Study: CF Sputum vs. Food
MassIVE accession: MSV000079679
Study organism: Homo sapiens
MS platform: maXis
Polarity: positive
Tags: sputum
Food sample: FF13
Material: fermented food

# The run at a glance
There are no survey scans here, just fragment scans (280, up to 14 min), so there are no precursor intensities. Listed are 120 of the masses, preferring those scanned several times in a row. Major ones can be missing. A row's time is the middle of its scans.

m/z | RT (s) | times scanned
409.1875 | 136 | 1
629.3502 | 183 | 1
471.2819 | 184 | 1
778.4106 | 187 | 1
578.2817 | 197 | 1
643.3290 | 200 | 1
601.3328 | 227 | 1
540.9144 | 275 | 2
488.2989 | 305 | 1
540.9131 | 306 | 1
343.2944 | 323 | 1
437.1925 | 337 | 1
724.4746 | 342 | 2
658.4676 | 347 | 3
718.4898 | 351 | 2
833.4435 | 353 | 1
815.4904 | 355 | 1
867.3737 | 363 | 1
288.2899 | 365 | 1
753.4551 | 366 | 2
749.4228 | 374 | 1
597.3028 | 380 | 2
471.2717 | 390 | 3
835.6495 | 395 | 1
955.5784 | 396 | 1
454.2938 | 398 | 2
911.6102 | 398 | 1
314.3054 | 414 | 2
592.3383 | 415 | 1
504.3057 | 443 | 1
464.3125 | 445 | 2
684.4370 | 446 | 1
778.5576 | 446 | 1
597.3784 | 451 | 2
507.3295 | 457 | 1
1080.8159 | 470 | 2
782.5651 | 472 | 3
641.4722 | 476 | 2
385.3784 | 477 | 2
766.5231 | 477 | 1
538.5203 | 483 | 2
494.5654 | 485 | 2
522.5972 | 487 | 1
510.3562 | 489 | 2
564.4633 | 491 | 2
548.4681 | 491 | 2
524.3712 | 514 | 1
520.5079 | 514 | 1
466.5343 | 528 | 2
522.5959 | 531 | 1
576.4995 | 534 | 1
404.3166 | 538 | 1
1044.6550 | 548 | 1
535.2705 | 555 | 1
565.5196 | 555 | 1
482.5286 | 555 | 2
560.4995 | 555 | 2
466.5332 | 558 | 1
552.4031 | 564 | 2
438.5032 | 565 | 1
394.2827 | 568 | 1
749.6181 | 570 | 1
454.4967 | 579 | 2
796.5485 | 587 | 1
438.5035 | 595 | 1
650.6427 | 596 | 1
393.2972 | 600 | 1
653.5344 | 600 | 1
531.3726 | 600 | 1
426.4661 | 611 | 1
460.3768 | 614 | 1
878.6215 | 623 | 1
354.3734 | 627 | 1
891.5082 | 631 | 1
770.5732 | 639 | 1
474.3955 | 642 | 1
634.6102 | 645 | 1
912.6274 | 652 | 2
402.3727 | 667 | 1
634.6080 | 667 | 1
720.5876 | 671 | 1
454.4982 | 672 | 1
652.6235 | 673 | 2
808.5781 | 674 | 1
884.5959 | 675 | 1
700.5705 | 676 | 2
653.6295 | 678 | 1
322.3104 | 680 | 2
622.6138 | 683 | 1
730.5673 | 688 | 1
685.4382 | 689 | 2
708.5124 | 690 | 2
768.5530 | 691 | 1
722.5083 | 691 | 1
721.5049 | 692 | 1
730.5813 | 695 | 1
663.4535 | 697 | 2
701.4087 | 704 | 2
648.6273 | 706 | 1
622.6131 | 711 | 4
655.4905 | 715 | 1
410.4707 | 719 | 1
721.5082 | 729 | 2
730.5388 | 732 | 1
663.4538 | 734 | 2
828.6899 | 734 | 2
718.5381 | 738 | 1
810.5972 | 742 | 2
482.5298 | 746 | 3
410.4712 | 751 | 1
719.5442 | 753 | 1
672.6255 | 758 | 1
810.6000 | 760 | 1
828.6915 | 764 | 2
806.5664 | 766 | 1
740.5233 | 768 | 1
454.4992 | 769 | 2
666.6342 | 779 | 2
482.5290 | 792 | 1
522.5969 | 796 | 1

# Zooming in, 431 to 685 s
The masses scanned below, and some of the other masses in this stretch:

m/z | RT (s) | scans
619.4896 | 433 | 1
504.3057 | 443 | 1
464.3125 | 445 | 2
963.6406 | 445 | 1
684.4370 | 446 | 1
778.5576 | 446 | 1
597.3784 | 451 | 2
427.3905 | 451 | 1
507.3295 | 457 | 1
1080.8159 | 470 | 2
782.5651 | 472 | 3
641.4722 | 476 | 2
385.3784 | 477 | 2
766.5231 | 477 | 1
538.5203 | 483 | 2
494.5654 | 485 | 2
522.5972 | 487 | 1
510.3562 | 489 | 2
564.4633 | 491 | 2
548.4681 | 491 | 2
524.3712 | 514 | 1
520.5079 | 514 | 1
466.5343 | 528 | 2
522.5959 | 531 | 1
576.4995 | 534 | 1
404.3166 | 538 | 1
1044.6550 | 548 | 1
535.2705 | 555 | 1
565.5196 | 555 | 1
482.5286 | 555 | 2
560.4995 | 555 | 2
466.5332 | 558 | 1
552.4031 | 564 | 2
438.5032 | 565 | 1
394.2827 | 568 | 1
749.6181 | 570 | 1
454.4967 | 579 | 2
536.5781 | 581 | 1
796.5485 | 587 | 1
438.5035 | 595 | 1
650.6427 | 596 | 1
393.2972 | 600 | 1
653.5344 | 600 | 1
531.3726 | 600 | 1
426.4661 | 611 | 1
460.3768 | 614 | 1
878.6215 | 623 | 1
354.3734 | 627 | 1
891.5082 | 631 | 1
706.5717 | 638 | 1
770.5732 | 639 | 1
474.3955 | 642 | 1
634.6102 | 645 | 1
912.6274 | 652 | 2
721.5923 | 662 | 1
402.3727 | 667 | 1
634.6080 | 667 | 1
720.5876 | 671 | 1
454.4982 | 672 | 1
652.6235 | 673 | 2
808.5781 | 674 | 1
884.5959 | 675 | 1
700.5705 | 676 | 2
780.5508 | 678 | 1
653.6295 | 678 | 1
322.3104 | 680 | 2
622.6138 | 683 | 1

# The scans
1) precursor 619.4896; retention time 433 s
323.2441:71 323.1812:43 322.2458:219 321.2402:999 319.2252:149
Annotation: Best ion formula, uncertain: C36H68NaO6+.
Annotated peaks: m/z 319.2252 C18H32NaO3+; m/z 321.2402 C18H34NaO3+

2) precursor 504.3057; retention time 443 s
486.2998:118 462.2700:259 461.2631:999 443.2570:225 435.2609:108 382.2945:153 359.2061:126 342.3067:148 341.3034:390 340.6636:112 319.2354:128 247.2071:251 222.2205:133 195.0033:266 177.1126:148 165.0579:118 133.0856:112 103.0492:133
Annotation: Probably LPE 18:0, C23H48NO7P, as [M+Na]+.

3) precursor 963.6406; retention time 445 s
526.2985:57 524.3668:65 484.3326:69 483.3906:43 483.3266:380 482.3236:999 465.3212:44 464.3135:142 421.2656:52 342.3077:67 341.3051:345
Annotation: Appears at about the same time as scan 2, and together they fit one molecule, C23H48NO7P, as [M+Na]+ there and [2M+H]+ here. The ion is then C46H97N2O14P2+.
Annotated peaks: m/z 341.3051 C21H41O3+; m/z 464.3135 C23H47NO6P+; m/z 465.3212 C27H45O6+; m/z 482.3236 C23H49NO7P+

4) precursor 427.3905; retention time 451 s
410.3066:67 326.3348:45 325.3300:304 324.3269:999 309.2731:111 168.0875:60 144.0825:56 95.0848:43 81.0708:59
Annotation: Ion C25H51N2O3+, likely [M+H]+ of C25H50N2O3; structure open.
Annotated peaks: m/z 81.0708 C6H9+; m/z 95.0848 C7H11+; m/z 324.3269 C21H42NO+ (loss of C4H9NO2)
Candidates for C25H50N2O3 [M+H]+, with the chance of each: carboxymethyl-dimethyl-[3-(octadecanoylamino)propyl]azanium, CCCCCCCCCCCCCCCCCC(=O)NCCC[N+](C)(C)CC(=O)[O-], p=0.38; CC(C)CCCCCCCCCCCCCCC(=O)NCCC[N+](C)(C)CC(=O)[O-], p=0.06; not listed, p=0.56

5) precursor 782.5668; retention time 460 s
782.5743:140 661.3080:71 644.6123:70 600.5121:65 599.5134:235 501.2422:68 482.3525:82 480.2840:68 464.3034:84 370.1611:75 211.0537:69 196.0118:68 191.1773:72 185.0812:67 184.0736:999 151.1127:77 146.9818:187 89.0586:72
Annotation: Best ion formula, uncertain: C42H82NNaO8P+. Likely class: Glycerophospholipids.
Annotated peaks: m/z 146.9818 C2H5NaO4P+; m/z 151.1127 C10H15O+; m/z 185.0812 C9H13O4+; m/z 480.2840 C24H44NNaO5P+; m/z 599.5134 C34H73NaO4P+ (loss of C8H9NO4); m/z 782.5743 precursor

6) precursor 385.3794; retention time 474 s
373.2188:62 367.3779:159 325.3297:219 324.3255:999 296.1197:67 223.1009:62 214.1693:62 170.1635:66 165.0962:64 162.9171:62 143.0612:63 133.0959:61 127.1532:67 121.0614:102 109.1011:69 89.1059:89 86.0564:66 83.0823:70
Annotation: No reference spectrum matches. No formula scored well. Small ions: 109.1011 C8H13+.

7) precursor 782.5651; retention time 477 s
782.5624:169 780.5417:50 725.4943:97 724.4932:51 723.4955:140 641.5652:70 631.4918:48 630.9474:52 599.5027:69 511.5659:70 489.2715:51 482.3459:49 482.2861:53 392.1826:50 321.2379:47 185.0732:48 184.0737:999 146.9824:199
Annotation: Best ion formula, uncertain: C42H82NNaO8P+. Likely class: Glycerophospholipids.
Annotated peaks: m/z 146.9824 C2H5NaO4P+; m/z 641.5652 C39H78O4P+ (loss of C3H4NNaO4); m/z 723.4955 C39H73NaO8P+ (loss of C3H9N); m/z 724.4932 C38H72NNaO8P+ (loss of C4H10); m/z 782.5624 precursor

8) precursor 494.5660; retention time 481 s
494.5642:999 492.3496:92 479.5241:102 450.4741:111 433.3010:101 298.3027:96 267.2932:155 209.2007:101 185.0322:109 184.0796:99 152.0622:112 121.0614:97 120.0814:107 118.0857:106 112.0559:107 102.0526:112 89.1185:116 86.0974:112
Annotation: Best ion formula, uncertain: C34H72N+.

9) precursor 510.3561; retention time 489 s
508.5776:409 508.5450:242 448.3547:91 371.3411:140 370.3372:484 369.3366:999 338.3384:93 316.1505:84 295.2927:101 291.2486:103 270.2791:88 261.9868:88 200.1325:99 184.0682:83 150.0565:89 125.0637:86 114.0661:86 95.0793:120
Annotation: Ion formula C25H53NO7P+; adduct and structure open. Likely class: Glycerophospholipids.
Annotated peaks: m/z 270.2791 C17H36NO+; m/z 369.3366 C23H45O3+ (loss of C2H8NO4P); m/z 448.3547 C24H51NO4P+ (loss of CH2O3)

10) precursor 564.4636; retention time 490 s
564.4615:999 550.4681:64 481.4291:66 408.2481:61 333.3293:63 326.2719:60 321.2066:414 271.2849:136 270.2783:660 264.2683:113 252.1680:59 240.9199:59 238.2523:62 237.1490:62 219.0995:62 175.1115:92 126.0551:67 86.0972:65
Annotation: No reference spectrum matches. Ranked ion formulas (unconfirmed): C34H62NO5+ 0.54. If C34H62NO5+: peaks explained: 321.2066 C19H29O4+, 270.2783 C17H36NO+, 264.2683 C18H34N+, 238.2523 C16H32N+, 237.1490 C14H21O3+, 175.1115 C12H15O+.

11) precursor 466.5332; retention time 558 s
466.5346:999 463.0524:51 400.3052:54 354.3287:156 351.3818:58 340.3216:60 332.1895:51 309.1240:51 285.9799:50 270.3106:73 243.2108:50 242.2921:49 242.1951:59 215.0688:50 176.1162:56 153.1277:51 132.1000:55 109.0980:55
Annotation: Best ion formula, uncertain: C32H68N+. This scan alone may not settle the call.

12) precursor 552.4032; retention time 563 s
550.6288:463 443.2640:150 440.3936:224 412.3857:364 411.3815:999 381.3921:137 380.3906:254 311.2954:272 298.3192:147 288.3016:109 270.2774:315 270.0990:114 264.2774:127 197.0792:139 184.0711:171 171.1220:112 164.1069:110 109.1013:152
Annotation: Ion formula C28H59NO7P+; adduct and structure open.

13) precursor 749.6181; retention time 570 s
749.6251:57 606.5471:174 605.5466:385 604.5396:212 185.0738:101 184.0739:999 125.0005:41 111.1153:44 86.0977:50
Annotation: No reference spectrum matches. Ranked ion formulas (unconfirmed): C41H86N2O7P+ 0.31.

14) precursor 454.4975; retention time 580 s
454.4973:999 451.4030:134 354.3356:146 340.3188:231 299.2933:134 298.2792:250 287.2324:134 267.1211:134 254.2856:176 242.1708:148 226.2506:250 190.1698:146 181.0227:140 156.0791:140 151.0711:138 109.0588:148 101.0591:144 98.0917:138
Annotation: Best ion formula, uncertain: C30H64NO+. This scan alone may not settle the call. Some main peaks are unassigned, so the spectrum may be mixed.

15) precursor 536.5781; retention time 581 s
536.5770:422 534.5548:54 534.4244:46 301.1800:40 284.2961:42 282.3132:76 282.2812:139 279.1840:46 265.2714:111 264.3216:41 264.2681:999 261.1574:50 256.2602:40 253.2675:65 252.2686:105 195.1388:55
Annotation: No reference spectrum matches. Ranked ion formulas (unconfirmed): C36H74NO+ 0.15.

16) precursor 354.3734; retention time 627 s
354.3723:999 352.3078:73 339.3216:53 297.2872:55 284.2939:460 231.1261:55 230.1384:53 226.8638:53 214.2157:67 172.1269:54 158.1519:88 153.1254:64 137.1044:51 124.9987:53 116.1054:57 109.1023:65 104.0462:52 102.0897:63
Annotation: Likely amylamine-C18:0, CCCCCCCCCCCCCCCCCC(=O)NCCCCC or a close isomer (C23H47NO, [M+H]+).

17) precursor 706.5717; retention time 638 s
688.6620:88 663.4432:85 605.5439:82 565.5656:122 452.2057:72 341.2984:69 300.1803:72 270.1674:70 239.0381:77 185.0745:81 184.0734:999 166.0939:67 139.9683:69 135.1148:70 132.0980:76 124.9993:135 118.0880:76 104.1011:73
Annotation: Level 3: PC O-31:0 | C39H80NO7P | [M+H]+.
Annotated peaks: m/z 124.9993 C2H6O4P+

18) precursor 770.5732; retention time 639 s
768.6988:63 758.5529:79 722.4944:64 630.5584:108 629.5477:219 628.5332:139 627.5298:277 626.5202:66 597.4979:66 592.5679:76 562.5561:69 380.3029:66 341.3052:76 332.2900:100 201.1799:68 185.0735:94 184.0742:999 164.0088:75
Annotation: Best ion formula, uncertain: C43H81NO8P+. This scan alone may not settle the call.
Annotated peaks: m/z 341.3052 C21H41O3+; m/z 562.5561 C37H72NO2+; m/z 592.5679 C38H74NO3+ (loss of C5H7O5P); m/z 628.5332 C40H70NO4+; m/z 630.5584 C37H77NO4P+ (loss of C6H4O4)

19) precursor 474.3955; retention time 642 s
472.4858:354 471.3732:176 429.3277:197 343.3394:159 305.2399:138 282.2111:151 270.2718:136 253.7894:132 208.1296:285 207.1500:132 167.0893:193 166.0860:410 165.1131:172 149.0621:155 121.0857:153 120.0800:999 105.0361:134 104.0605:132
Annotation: Ion C30H52NO3+, likely [M+H]+ of C30H51NO3; structure open. Some main peaks are unassigned, so the spectrum may be mixed.

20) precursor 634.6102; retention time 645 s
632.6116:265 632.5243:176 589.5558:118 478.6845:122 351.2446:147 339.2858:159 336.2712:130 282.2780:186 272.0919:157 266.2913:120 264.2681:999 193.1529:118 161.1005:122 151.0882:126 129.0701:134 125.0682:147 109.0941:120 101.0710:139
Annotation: The fragments point to ceramide: Cer 18:1;O2/23:1, C41H79NO3, [M+H]+.
Annotated peaks: m/z 129.0701 C10H9+; m/z 264.2681 C18H34N+; m/z 589.5558 C39H73O3+ (loss of C2H7N)

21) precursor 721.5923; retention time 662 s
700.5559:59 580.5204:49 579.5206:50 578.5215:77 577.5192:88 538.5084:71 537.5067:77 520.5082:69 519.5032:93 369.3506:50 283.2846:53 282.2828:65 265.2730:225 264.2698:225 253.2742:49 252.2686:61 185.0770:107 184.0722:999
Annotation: Best ion formula, uncertain: C40H83NO7P+. The selected precursor is its M+1 isotope peak.

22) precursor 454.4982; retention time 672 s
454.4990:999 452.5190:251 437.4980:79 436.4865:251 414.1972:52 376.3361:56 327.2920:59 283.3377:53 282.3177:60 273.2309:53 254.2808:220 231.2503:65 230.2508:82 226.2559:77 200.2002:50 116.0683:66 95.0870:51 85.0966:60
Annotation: Best ion formula, uncertain: C30H64NO+.

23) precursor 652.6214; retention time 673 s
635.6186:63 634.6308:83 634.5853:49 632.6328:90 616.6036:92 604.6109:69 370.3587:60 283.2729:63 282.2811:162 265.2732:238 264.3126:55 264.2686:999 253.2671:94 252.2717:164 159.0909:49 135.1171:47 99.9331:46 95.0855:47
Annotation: Ion C41H82NO4+, likely [M+H]+ of C41H81NO4; structure open.
Annotated peaks: m/z 95.0855 C7H11+; m/z 135.1171 C10H15+; m/z 264.2686 C18H34N+; m/z 616.6036 C41H78NO2+ (loss of 2 H2O)

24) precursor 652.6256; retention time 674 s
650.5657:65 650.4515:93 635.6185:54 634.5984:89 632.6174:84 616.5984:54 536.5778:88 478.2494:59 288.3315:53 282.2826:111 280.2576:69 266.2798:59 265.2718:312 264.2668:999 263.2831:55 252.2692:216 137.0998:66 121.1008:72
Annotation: Best ion formula, uncertain: C41H82NO4+.

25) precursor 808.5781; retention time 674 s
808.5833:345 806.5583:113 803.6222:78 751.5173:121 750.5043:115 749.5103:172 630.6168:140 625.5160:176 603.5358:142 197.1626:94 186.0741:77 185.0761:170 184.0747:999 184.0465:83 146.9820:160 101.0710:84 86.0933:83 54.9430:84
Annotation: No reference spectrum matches. No formula scored well. Small ions: 101.0710 C4H9N2O+.

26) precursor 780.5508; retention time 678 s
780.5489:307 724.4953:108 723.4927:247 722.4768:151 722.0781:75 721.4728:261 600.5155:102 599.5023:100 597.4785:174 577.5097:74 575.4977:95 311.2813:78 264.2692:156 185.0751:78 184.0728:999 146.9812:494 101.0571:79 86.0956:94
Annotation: Ion C44H79NO8P+, likely [M+H]+ of C44H78NO8P; structure open.
Annotated peaks: m/z 86.0956 C5H12N+; m/z 264.2692 C18H34N+; m/z 599.5023 C39H67O4+ (loss of C5H12NO4P); m/z 722.4768 C40H69NO8P+ (loss of C4H10); m/z 780.5489 precursor

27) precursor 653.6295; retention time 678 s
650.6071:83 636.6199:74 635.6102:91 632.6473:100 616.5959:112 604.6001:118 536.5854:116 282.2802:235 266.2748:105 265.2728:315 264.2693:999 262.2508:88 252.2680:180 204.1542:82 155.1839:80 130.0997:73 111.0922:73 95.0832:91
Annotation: Best ion formula, uncertain: C41H82NO4+. The selected precursor is its M+1 isotope peak.

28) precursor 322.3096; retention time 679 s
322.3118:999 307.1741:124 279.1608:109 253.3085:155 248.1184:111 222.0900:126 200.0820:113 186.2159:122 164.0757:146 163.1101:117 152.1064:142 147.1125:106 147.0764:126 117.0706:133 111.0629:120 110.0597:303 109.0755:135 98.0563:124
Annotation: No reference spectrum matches. No formula scored well. Small ions: 117.0706 C9H9+, 109.0755 C6H9N2+.

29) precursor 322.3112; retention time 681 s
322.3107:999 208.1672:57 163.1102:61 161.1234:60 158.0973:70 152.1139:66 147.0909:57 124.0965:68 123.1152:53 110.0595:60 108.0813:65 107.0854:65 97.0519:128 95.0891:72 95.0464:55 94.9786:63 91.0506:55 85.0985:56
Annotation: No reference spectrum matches. No formula scored well. Small ions: 108.0813 C7H10N+, 107.0854 C8H11+.

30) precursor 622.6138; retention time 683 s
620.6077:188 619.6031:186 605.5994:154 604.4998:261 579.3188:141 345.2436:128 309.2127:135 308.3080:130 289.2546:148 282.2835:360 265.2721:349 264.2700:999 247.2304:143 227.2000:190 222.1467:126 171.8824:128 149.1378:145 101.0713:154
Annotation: Tentatively the lipid Cer 40:1;O2 (C40H79NO3, [M+H]+). Some main peaks are unassigned, so the spectrum may be mixed.

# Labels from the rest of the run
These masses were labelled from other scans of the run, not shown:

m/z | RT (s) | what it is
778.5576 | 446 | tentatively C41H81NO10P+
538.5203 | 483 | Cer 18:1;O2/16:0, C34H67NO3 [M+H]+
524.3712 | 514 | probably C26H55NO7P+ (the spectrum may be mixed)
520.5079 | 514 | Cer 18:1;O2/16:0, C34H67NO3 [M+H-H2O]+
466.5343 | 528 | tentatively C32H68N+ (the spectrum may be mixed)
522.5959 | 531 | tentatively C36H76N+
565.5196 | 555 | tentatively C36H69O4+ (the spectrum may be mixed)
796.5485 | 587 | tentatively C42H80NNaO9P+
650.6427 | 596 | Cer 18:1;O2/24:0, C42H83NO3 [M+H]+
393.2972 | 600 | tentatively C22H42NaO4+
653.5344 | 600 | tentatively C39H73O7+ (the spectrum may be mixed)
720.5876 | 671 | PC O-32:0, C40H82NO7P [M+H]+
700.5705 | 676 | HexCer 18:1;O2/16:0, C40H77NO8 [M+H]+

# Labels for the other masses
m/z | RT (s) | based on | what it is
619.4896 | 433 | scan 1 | tentatively C36H68NaO6+
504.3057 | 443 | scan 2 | likely LPE 18:0, C23H48NO7P [M+Na]+
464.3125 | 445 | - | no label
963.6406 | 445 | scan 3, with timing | probably [2M+H]+ of the molecule that gives 504.3057 (likely LPE 18:0)
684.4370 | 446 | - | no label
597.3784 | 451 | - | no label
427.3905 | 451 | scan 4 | probably C25H50N2O3 [M+H]+
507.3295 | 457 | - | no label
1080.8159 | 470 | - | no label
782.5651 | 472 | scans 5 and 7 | tentatively C42H82NNaO8P+
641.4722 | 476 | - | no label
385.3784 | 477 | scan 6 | no label
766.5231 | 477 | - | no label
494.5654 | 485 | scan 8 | tentatively C34H72N+
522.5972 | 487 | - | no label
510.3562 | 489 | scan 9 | C25H53NO7P+
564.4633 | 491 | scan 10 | no label
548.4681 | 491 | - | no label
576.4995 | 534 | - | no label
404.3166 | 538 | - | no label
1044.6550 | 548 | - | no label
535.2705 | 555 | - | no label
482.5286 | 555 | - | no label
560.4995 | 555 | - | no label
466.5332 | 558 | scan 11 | tentatively C32H68N+
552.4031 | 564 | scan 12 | probably C28H59NO7P+
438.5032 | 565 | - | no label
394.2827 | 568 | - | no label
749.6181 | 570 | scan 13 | no label
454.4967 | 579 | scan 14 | tentatively C30H64NO+ (the spectrum may be mixed)
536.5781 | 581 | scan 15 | no label
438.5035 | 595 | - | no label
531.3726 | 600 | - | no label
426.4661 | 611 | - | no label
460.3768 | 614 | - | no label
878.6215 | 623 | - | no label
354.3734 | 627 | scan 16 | likely amylamine-C18:0 or an isomer, C23H47NO [M+H]+
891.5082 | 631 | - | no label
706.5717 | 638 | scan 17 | PC O-31:0, C39H80NO7P [M+H]+
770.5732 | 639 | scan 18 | tentatively C43H81NO8P+
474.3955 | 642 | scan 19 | probably C30H51NO3 [M+H]+ (the spectrum may be mixed)
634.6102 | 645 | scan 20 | Cer 18:1;O2/23:1, C41H79NO3 [M+H]+
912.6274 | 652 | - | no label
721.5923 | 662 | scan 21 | perhaps an isotope peak of C40H83NO7P+
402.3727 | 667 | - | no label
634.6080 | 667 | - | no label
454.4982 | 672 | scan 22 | tentatively C30H64NO+
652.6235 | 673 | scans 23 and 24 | probably C41H81NO4 [M+H]+
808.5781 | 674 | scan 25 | no label
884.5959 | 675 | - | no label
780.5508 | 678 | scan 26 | probably C44H78NO8P [M+H]+
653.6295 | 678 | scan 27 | perhaps an isotope peak of C41H82NO4+
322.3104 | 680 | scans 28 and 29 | no label
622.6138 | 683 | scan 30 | tentatively Cer 40:1;O2, C40H79NO3 [M+H]+ (the spectrum may be mixed)

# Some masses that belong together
- At 443 s, 2 masses probably come from one molecule, likely LPE 18:0 (C23H48NO7P): 504.3057 [M+Na]+ and 963.6406 [2M+H]+.